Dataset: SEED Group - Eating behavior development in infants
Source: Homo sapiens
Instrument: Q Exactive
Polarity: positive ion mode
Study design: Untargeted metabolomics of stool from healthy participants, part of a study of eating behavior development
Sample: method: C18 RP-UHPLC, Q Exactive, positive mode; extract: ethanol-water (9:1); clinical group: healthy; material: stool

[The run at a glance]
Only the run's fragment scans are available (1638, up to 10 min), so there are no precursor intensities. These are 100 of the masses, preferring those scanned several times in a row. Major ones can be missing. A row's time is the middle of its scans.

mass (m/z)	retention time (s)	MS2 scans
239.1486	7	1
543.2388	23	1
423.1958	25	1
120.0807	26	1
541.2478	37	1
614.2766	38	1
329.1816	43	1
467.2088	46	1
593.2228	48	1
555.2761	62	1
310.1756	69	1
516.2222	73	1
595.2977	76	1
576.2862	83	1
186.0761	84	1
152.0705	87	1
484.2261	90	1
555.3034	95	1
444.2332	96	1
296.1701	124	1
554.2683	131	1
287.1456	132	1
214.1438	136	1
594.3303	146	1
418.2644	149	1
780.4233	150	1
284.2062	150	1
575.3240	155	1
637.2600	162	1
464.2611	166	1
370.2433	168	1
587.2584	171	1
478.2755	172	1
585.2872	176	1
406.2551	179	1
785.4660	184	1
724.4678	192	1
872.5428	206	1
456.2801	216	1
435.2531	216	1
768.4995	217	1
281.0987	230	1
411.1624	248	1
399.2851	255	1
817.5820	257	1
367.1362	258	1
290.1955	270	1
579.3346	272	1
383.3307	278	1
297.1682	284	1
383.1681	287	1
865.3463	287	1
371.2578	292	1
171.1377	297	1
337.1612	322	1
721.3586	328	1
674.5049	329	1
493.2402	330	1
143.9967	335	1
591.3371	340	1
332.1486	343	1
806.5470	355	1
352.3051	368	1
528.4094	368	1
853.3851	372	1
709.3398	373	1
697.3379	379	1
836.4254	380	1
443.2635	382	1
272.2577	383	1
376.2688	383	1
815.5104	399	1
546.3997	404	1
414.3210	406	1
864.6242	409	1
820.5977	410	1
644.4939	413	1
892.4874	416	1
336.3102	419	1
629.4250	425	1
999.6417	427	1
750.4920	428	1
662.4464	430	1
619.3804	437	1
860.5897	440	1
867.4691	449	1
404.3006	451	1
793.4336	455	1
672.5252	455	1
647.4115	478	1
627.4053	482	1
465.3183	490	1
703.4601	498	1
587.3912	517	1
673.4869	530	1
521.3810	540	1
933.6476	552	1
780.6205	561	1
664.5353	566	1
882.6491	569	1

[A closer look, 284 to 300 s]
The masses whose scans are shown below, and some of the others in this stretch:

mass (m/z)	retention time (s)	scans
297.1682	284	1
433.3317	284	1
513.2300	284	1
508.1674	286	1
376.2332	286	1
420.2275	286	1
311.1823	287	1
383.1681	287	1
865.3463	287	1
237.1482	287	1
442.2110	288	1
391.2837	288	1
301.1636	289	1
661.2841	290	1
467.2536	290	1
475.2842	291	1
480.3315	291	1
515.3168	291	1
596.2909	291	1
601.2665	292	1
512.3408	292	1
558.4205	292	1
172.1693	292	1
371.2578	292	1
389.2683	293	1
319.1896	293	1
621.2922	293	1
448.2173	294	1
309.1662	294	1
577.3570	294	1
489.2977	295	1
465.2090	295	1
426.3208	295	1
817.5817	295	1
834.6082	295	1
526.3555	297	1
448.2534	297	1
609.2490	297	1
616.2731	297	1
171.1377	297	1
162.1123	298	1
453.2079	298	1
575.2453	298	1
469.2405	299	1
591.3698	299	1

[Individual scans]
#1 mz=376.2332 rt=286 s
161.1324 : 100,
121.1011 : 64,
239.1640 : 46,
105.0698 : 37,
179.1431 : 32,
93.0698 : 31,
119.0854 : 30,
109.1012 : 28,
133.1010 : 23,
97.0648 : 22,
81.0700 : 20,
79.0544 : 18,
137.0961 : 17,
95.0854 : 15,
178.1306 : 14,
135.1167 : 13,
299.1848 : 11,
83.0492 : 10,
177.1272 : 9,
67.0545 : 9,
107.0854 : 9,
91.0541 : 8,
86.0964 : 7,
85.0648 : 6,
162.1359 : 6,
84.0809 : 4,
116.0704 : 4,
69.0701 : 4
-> Ion C18H34NO7+, likely [M+NH4]+ of C18H30O7; structure open.
Annotated peaks: 299.1848 C16H27O5+ (loss of C2H7NO2); 239.1640 C14H23O3+; 179.1431 C12H19O+; 177.1272 C12H17O+; 161.1324 C12H17+; 137.0961 C9H13O+; 135.1167 C10H15+; 121.1011 C9H13+; 119.0854 C9H11+; 109.1012 C8H13+; 107.0854 C8H11+; 105.0698 C8H9+; 97.0648 C6H9O+; 95.0854 C7H11+; 93.0698 C7H9+; 91.0541 C7H7+; 85.0648 C5H9O+; 83.0492 C5H7O+; 81.0700 C6H9+; 79.0544 C6H7+; 67.0545 C5H7+

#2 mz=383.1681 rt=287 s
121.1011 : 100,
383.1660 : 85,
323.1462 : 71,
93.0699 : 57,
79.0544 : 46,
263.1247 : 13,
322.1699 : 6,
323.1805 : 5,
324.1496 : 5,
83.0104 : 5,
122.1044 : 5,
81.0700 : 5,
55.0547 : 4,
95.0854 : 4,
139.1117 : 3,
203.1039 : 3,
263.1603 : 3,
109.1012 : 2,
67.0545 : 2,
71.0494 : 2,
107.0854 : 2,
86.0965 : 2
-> Ion C17H28NaO8+, likely [M+Na]+ of C17H28O8; structure open.
Chance of each structure for C17H28O8 [M+Na]+: 4,6,8-triacetyloxynonan-2-yl acetate, CC(=O)OC(C)CC(CC(CC(C)OC(C)=O)OC(C)=O)OC(C)=O (6%); [(2R,3R,4R,5S)-3,4,5-triacetyloxynonan-2-yl] acetate, CCCCC(OC(C)=O)C(OC(C)=O)C(OC(C)=O)C(C)OC(C)=O (4%); something else (90%)
Annotated peaks: 383.1660 precursor; 323.1462 C15H24NaO6+ (loss of C2H4O2); 263.1247 C13H20NaO4+; 121.1011 C9H13+; 93.0699 C7H9+; 83.0104 C2H4NaO2+; 81.0700 C6H9+; 79.0544 C6H7+

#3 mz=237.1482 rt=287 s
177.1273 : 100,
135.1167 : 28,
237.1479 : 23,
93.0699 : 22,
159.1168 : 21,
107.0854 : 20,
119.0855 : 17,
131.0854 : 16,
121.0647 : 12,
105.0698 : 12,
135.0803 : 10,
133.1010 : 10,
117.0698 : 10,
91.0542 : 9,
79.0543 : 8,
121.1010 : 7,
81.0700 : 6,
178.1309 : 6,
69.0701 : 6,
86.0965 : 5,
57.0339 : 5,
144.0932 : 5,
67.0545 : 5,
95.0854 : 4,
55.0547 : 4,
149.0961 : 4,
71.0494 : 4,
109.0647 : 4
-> Level 3: related to the [M+H]+ ion of Jasmonic acid, CCC=CCC1C(=O)CCC1CC(=O)O, with +C2H2 (+26.0157 Da). So [M+H]+ of C14H20O3. The scaffold is a hypothesis.
Annotated peaks: 237.1479 precursor; 177.1273 C12H17O+ (loss of C2H4O2); 159.1168 C12H15+ (loss of C2H6O3); 149.0961 C10H13O+ (loss of C4H8O2); 135.1167 C10H15+; 135.0803 C9H11O+; 131.0854 C10H11+; 121.1010 C9H13+; 121.0647 C8H9O+; 119.0855 C9H11+; 117.0698 C9H9+; 109.0647 C7H9O+; 107.0854 C8H11+; 105.0698 C8H9+; 95.0854 C7H11+; 93.0699 C7H9+; 91.0542 C7H7+; 81.0700 C6H9+; 79.0543 C6H7+; 71.0494 C4H7O+; 69.0701 C5H9+; 67.0545 C5H7+; 57.0339 C3H5O+; 55.0547 C4H7+

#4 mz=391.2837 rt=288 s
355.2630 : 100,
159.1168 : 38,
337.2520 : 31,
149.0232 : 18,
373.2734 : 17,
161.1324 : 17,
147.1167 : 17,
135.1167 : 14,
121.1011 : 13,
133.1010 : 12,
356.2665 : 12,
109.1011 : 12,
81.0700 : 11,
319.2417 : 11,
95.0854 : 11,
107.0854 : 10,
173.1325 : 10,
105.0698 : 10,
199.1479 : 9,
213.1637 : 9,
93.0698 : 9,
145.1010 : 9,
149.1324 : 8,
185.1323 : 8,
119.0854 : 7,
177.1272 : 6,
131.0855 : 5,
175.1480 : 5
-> Ion C24H39O4+, likely [M+H]+ of C24H38O4; structure open.
Chance of each structure for C24H38O4 [M+H]+: 3beta,6beta-Dihydroxychol-4-en-24-oic Acid, CC(CCC(=O)O)C1CCC2C3CC(O)C4=CC(O)CCC4(C)C3CCC12C (6%); 3beta,7beta-Dihydroxychol-5-en-24-oic Acid, CC(CCC(=O)O)C1CCC2C3C(O)C=C4CC(O)CCC4(C)C3CCC12C (6%); something else (88%)
Annotated peaks: 373.2734 C24H37O3+ (loss of H2O); 355.2630 C24H35O2+ (loss of 2 H2O); 337.2520 C24H33O+ (loss of 3 H2O); 319.2417 C24H31+; 213.1637 C16H21+; 199.1479 C15H19+; 185.1323 C14H17+; 177.1272 C12H17O+; 175.1480 C13H19+; 173.1325 C13H17+; 161.1324 C12H17+; 159.1168 C12H15+; 149.1324 C11H17+; 149.0232 C8H5O3+; 147.1167 C11H15+; 145.1010 C11H13+; 135.1167 C10H15+; 131.0855 C10H11+; 121.1011 C9H13+; 119.0854 C9H11+; 109.1011 C8H13+; 107.0854 C8H11+; 105.0698 C8H9+; 95.0854 C7H11+; 93.0698 C7H9+; 81.0700 C6H9+

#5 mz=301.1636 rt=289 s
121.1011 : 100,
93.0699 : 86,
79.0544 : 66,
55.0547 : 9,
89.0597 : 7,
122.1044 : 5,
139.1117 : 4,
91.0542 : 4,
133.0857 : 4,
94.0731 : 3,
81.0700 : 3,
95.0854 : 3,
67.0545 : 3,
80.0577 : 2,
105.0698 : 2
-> Ion C15H25O6+, likely [M+H]+ of C15H24O6; structure open.
Annotated peaks: 121.1011 C9H13+; 93.0699 C7H9+; 89.0597 C4H9O2+; 79.0544 C6H7+; 55.0547 C4H7+

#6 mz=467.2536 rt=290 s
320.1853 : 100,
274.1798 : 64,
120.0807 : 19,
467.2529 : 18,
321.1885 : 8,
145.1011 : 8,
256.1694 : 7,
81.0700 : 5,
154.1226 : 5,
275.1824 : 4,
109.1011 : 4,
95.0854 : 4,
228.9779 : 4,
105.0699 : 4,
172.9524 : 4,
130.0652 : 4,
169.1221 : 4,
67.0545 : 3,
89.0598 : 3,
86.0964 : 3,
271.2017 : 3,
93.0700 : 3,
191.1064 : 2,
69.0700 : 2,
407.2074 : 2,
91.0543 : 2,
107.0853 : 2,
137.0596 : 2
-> Ion formula C27H35N2O5+; adduct and structure open.
Annotated peaks: 467.2529 precursor; 320.1853 C18H26NO4+; 274.1798 C17H24NO2+; 256.1694 C17H22NO+; 154.1226 C9H16NO+; 145.1011 C11H13+; 120.0807 C8H10N+; 109.1011 C8H13+; 95.0854 C7H11+; 81.0700 C6H9+

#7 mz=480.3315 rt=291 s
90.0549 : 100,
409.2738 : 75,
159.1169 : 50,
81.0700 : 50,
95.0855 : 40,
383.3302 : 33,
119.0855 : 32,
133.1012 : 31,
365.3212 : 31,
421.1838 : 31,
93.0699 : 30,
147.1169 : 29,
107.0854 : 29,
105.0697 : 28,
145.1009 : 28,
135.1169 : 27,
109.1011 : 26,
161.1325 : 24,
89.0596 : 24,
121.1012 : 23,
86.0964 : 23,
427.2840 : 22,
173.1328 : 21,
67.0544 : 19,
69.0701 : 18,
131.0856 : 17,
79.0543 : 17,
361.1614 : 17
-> Ion formula C27H46NO6+; adduct and structure open.
Annotated peaks: 427.2840 C27H39O4+ (loss of 2 H2O + NH3); 409.2738 C27H37O3+; 173.1328 C13H17+; 161.1325 C12H17+; 159.1169 C12H15+; 147.1169 C11H15+; 145.1009 C11H13+; 135.1169 C10H15+; 131.0856 C10H11+; 121.1012 C9H13+; 119.0855 C9H11+; 109.1011 C8H13+; 107.0854 C8H11+; 105.0697 C8H9+; 95.0855 C7H11+; 93.0699 C7H9+; 81.0700 C6H9+; 79.0543 C6H7+; 69.0701 C5H9+; 67.0544 C5H7+

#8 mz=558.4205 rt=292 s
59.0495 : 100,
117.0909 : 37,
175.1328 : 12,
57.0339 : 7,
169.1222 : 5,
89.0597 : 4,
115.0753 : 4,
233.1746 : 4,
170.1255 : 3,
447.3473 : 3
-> PPG (9), CC(O)COC(C)COC(C)COC(C)COC(C)COC(C)COC(C)COC(C)COC(C)CO; C27H56O10, [M+NH4]+. No standard was run. Class: Organooxygen compounds.
Chance of each structure for C27H56O10 [M+NH4]+: PPG (9), CC(O)COC(C)COC(C)COC(C)COC(C)COC(C)COC(C)COC(C)COC(C)CO (96%); something else (4%)
Annotated peaks: 175.1328 C9H19O3+; 169.1222 C10H17O2+; 117.0909 C6H13O2+; 115.0753 C6H11O2+; 89.0597 C4H9O2+ (piece *COC(C)CO); 59.0495 C3H7O+; 57.0339 C3H5O+

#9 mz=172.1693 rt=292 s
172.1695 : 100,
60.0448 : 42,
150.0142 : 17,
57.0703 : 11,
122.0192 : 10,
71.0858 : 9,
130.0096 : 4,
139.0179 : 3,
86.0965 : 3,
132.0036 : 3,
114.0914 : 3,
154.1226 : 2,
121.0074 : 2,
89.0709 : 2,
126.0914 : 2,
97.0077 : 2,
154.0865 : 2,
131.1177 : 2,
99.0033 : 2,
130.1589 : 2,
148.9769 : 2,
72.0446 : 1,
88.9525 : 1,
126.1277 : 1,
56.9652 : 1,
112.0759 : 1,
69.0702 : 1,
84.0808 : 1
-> Ion C10H22NO+, likely [M+H]+ of C10H21NO; structure open.
Annotated peaks: 172.1695 precursor; 114.0914 C6H12NO+ (loss of C4H10); 86.0965 C5H12N+ (loss of C5H10O); 71.0858 C5H11+; 60.0448 C2H6NO+; 57.0703 C4H9+

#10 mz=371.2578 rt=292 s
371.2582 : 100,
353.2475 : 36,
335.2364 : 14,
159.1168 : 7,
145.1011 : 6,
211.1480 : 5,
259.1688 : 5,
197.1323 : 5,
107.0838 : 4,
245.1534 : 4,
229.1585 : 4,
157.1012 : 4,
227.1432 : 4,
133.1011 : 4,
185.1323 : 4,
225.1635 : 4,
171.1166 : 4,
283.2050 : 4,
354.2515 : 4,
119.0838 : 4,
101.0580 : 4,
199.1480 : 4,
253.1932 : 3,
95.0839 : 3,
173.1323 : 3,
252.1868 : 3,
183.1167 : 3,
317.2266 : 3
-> Ion formula C24H35O3+; adduct and structure open. Class: Steroids and steroid derivatives.
Annotated peaks: 371.2582 precursor; 353.2475 C24H33O2+ (loss of H2O); 335.2364 C24H31O+ (loss of 2 H2O); 317.2266 C24H29+ (loss of 3 H2O); 283.2050 C20H27O+ (loss of C4H8O2); 259.1688 C17H23O2+; 245.1534 C16H21O2+; 229.1585 C16H21O+; 227.1432 C16H19O+; 225.1635 C17H21+; 211.1480 C16H19+; 199.1480 C15H19+; 197.1323 C15H17+; 185.1323 C14H17+; 183.1167 C14H15+; 173.1323 C13H17+; 171.1166 C13H15+; 159.1168 C12H15+; 157.1012 C12H13+; 145.1011 C11H13+

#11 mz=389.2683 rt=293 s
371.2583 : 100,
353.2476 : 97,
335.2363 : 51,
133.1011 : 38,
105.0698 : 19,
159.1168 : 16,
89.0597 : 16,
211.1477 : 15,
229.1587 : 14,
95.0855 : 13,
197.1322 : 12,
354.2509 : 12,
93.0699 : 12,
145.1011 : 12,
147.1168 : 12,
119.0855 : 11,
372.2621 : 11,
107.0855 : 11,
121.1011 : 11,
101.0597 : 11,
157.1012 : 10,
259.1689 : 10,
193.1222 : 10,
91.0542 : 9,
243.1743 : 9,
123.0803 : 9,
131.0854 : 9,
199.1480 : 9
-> Ion formula C24H37O4+; adduct and structure open. Class: Steroids and steroid derivatives.
Annotated peaks: 371.2583 C24H35O3+ (loss of H2O); 353.2476 C24H33O2+ (loss of 2 H2O); 335.2363 C24H31O+ (loss of 3 H2O); 259.1689 C17H23O2+; 243.1743 C17H23O+; 229.1587 C16H21O+; 211.1477 C16H19+; 199.1480 C15H19+; 197.1322 C15H17+; 193.1222 C12H17O2+; 159.1168 C12H15+; 157.1012 C12H13+; 147.1168 C11H15+; 145.1011 C11H13+; 131.0854 C10H11+; 123.0803 C8H11O+; 121.1011 C9H13+; 119.0855 C9H11+; 107.0855 C8H11+; 105.0698 C8H9+; 101.0597 C5H9O2+; 95.0855 C7H11+; 93.0699 C7H9+; 91.0542 C7H7+

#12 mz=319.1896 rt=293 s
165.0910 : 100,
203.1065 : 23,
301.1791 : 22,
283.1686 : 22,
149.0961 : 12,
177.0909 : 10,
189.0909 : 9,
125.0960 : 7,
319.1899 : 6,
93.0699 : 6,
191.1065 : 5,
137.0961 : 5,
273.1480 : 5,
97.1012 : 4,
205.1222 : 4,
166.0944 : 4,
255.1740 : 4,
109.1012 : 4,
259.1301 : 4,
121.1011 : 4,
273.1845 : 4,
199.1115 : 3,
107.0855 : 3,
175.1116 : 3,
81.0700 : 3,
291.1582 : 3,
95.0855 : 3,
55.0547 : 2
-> Ion formula C19H27O4+; adduct and structure open.
Annotated peaks: 319.1899 precursor; 301.1791 C19H25O3+ (loss of H2O); 283.1686 C19H23O2+ (loss of 2 H2O); 273.1480 C17H21O3+ (loss of C2H6O); 205.1222 C13H17O2+; 203.1065 C13H15O2+; 191.1065 C12H15O2+; 189.0909 C12H13O2+; 177.0909 C11H13O2+; 165.0910 C10H13O2+; 149.0961 C10H13O+; 137.0961 C9H13O+; 125.0960 C8H13O+; 97.1012 C7H13+; 93.0699 C7H9+

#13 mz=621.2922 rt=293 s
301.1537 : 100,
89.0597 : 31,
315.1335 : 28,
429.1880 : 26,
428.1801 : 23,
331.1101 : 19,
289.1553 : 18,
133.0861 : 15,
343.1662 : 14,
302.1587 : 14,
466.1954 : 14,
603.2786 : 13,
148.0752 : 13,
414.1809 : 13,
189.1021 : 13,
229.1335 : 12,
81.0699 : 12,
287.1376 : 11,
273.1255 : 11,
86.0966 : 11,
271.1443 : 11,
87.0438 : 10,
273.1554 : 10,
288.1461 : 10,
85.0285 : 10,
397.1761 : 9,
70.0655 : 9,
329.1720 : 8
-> Ion C33H41N4O8+, likely [M+H]+ of C33H40N4O8; structure open. Class: Tetrapyrroles and derivatives.
Annotated peaks: 466.1954 C25H28N3O6+; 429.1880 C22H27N3O6+•; 428.1801 C22H26N3O6+; 414.1809 C25H24N3O3+; 397.1761 C22H25N2O5+; 343.1662 C19H23N2O4+; 331.1101 C23H13N3+•; 315.1335 C17H19N2O4+; 301.1537 C17H21N2O3+; 289.1553 C16H21N2O3+; 288.1461 C16H20N2O3+•; 273.1554 C11H21N4O4+; 273.1255 C18H15N3+•; 271.1443 C16H19N2O2+; 229.1335 C14H17N2O+; 189.1021 C11H13N2O+; 148.0752 C9H10NO+; 87.0438 C4H7O2+; 86.0966 C5H12N+; 85.0285 C4H5O2+; 81.0699 C6H9+; 70.0655 C4H8N+

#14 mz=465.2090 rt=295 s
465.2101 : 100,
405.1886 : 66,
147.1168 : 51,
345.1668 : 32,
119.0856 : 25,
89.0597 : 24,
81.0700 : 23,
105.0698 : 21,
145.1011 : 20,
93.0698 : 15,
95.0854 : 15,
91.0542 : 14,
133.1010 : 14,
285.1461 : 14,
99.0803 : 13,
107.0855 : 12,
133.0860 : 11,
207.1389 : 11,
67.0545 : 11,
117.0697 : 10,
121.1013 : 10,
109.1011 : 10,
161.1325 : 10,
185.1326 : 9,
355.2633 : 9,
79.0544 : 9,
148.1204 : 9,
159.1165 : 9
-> Ion C22H34NaO9+, likely [M+Na]+ of C22H34O9; structure open.
Annotated peaks: 465.2101 precursor; 405.1886 C20H30NaO7+ (loss of C2H4O2); 345.1668 C18H26NaO5+; 285.1461 C16H22NaO3+; 207.1389 C13H19O2+; 185.1326 C14H17+; 161.1325 C12H17+; 159.1165 C12H15+; 147.1168 C11H15+; 145.1011 C11H13+; 121.1013 C9H13+; 119.0856 C9H11+; 117.0697 C9H9+; 109.1011 C8H13+; 107.0855 C8H11+; 105.0698 C8H9+; 99.0803 C6H11O+; 95.0854 C7H11+; 93.0698 C7H9+; 91.0542 C7H7+; 89.0597 C4H9O2+; 81.0700 C6H9+; 79.0544 C6H7+; 67.0545 C5H7+

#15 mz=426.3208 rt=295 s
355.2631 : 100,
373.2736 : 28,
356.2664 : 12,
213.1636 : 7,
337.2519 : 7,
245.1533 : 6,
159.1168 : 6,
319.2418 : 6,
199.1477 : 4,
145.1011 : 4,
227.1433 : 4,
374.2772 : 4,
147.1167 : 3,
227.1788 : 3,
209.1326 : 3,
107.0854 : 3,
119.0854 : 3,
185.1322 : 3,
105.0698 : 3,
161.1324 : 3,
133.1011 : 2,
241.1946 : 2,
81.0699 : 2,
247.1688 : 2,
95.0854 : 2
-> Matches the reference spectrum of cholic acid. Formula C24H40O5, ion [M+NH4]+, structure CC(CCC(=O)O)C1CCC2C3C(O)CC4CC(O)CCC4(C)C3CC(O)C12C.
Annotated peaks: 373.2736 C24H37O3+ (loss of 2 H2O + NH3); 355.2631 C24H35O2+; 337.2519 C24H33O+; 227.1788 C17H23+; 227.1433 C16H19O+; 213.1636 C16H21+; 209.1326 C16H17+; 199.1477 C15H19+; 185.1322 C14H17+; 161.1324 C12H17+; 159.1168 C12H15+; 147.1167 C11H15+; 145.1011 C11H13+; 119.0854 C9H11+; 107.0854 C8H11+; 105.0698 C8H9+; 95.0854 C7H11+; 81.0699 C6H9+

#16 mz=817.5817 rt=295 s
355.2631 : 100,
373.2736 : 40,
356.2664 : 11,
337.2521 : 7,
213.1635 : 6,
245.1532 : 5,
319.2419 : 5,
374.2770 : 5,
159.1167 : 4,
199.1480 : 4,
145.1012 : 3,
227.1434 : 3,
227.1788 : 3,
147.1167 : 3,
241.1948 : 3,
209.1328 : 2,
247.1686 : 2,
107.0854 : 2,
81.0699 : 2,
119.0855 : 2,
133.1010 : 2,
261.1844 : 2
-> Appears at about the same time as scan 15, and together they fit one molecule, C24H40O5, as [M+NH4]+ there and [2M+H]+ here. The ion is then C48H81O10+.
Annotated peaks: 373.2736 C24H37O3+; 355.2631 C24H35O2+; 337.2521 C24H33O+; 319.2419 C24H31+; 245.1532 C16H21O2+; 213.1635 C16H21+; 159.1167 C12H15+

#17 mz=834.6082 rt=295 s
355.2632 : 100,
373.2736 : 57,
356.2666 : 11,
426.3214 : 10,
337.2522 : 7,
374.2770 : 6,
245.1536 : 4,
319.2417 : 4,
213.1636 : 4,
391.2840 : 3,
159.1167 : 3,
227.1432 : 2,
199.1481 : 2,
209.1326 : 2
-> Comes out with scan 15, and together they fit one molecule, C24H40O5, as [M+NH4]+ there and [2M+NH4]+ here. The ion is then C48H84NO10+.
Annotated peaks: 426.3214 C24H44NO5+; 373.2736 C24H37O3+; 355.2632 C24H35O2+; 337.2522 C24H33O+; 319.2417 C24H31+; 245.1536 C16H21O2+

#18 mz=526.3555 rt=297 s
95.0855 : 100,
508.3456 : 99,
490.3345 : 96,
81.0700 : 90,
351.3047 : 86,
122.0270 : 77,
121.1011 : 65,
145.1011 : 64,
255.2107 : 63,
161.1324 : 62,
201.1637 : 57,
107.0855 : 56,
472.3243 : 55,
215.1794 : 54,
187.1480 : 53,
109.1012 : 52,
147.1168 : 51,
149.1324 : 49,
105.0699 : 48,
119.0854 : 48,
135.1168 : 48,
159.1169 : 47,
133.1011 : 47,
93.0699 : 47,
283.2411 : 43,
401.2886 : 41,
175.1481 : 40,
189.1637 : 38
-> Ion formula C29H52NO5S+; adduct and structure open. Class: Steroids and steroid derivatives.
Annotated peaks: 508.3456 C29H50NO4S+ (loss of H2O); 490.3345 C29H48NO3S+ (loss of 2 H2O); 472.3243 C29H46NO2S+ (loss of 3 H2O); 351.3047 C26H39+; 283.2411 C21H31+; 255.2107 C19H27+; 215.1794 C16H23+; 201.1637 C15H21+; 189.1637 C14H21+; 187.1480 C14H19+; 175.1481 C13H19+; 161.1324 C12H17+; 159.1169 C12H15+; 149.1324 C11H17+; 147.1168 C11H15+; 145.1011 C11H13+; 135.1168 C10H15+; 122.0270 C3H8NO2S+; 121.1011 C9H13+; 119.0854 C9H11+; 109.1012 C8H13+; 107.0855 C8H11+; 105.0699 C8H9+; 95.0855 C7H11+; 93.0699 C7H9+; 81.0700 C6H9+

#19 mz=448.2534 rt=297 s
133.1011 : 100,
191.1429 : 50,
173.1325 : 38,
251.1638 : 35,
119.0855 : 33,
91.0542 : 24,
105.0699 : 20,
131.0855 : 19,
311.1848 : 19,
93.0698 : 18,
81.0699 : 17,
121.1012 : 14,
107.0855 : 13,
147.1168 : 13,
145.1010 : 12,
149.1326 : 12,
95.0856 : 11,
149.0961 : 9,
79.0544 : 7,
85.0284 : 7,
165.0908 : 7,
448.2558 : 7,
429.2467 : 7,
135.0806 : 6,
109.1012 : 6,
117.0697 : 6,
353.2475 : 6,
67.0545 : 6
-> Level 3: related to the [M+NH4]+ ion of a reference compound, CC(=O)CCC1=C(C)C(OC2OC(CO)C(O)C(O)C2O)C(O)CC1(C)C, with +C2H2O (+42.0106 Da). Likely C21H34O9, observed as [M+NH4]+. Treat the relationship as a lead only.
Annotated peaks: 448.2558 precursor; 251.1638 C15H23O3+; 191.1429 C13H19O+; 173.1325 C13H17+; 165.0908 C10H13O2+; 149.1326 C11H17+; 149.0961 C10H13O+; 147.1168 C11H15+; 145.1010 C11H13+; 135.0806 C9H11O+; 131.0855 C10H11+; 121.1012 C9H13+; 119.0855 C9H11+; 109.1012 C8H13+; 107.0855 C8H11+; 105.0699 C8H9+; 95.0856 C7H11+; 93.0698 C7H9+; 91.0542 C7H7+; 85.0284 C4H5O2+; 81.0699 C6H9+; 79.0544 C6H7+; 67.0545 C5H7+

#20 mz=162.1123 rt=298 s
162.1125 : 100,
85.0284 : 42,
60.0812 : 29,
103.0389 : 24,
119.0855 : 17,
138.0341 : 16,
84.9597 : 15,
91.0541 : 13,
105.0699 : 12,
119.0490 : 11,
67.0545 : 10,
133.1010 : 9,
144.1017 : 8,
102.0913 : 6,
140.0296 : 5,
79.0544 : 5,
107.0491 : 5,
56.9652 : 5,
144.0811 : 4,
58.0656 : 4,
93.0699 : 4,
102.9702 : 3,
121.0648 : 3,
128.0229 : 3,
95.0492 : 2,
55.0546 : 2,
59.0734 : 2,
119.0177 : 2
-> Ion formula C7H16NO3+; adduct and structure open. Possibly formed in the source.
Annotated peaks: 162.1125 precursor; 144.1017 C7H14NO2+ (loss of H2O); 103.0389 C4H7O3+ (loss of C3H9N); 102.0913 C5H12NO+ (loss of C2H4O2); 95.0492 C6H7O+; 91.0541 C7H7+; 85.0284 C4H5O2+; 79.0544 C6H7+; 67.0545 C5H7+; 60.0812 C3H10N+; 58.0656 C3H8N+; 55.0546 C4H7+

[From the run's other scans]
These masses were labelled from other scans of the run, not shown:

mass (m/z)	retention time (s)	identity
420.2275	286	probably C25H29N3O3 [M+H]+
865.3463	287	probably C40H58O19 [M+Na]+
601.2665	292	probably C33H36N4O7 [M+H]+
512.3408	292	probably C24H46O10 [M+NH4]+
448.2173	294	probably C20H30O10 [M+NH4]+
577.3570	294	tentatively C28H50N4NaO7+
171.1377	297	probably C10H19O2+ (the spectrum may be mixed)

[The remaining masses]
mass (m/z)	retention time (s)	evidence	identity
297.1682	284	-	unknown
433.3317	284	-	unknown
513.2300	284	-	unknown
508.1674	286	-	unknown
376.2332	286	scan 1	probably C18H30O7 [M+NH4]+
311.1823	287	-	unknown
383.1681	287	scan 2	probably C17H28O8 [M+Na]+
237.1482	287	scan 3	probably C14H20O3 [M+H]+
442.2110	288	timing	probably [M+Na]+ of the molecule that gives 420.2275 (C25H29N3O3)
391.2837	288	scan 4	probably C24H38O4 [M+H]+
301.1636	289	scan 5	probably C15H24O6 [M+H]+
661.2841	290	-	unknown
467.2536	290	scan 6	C27H35N2O5+
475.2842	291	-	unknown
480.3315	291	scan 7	C27H46NO6+
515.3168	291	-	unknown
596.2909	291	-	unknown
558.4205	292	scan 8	PPG (9), C27H56O10 [M+NH4]+, usually a lab contaminant
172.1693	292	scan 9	probably C10H21NO [M+H]+
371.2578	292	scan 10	C24H35O3+
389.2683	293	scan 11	C24H37O4+
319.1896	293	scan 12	C19H27O4+
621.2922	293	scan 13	probably C33H40N4O8 [M+H]+
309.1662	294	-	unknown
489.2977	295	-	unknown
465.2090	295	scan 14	probably C22H34O9 [M+Na]+
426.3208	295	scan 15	putatively cholic acid, C24H40O5 [M+NH4]+
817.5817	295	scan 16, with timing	probably [2M+H]+ of the molecule that gives 426.3208 (putatively cholic acid)
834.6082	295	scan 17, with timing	probably [2M+NH4]+ of the molecule that gives 426.3208 (putatively cholic acid)
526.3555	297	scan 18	C29H52NO5S+
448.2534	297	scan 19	probably C21H34O9 [M+NH4]+
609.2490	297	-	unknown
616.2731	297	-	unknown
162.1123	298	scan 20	C7H16NO3+
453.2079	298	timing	probably [M+Na]+ of the molecule that gives 448.2534 (C21H34O9)
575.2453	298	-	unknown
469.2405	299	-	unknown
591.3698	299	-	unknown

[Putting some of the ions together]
- At 286 s, 2 masses probably come from one molecule, C25H29N3O3: 420.2275 [M+H]+ and 442.2110 [M+Na]+.
- At 295 s, 3 masses probably come from one molecule, putatively cholic acid (C24H40O5): 426.3208 [M+NH4]+, 817.5817 [2M+H]+ and 834.6082 [2M+NH4]+.
- At 297 s, 2 masses probably come from one molecule, C21H34O9: 448.2534 [M+NH4]+ and 453.2079 [M+Na]+.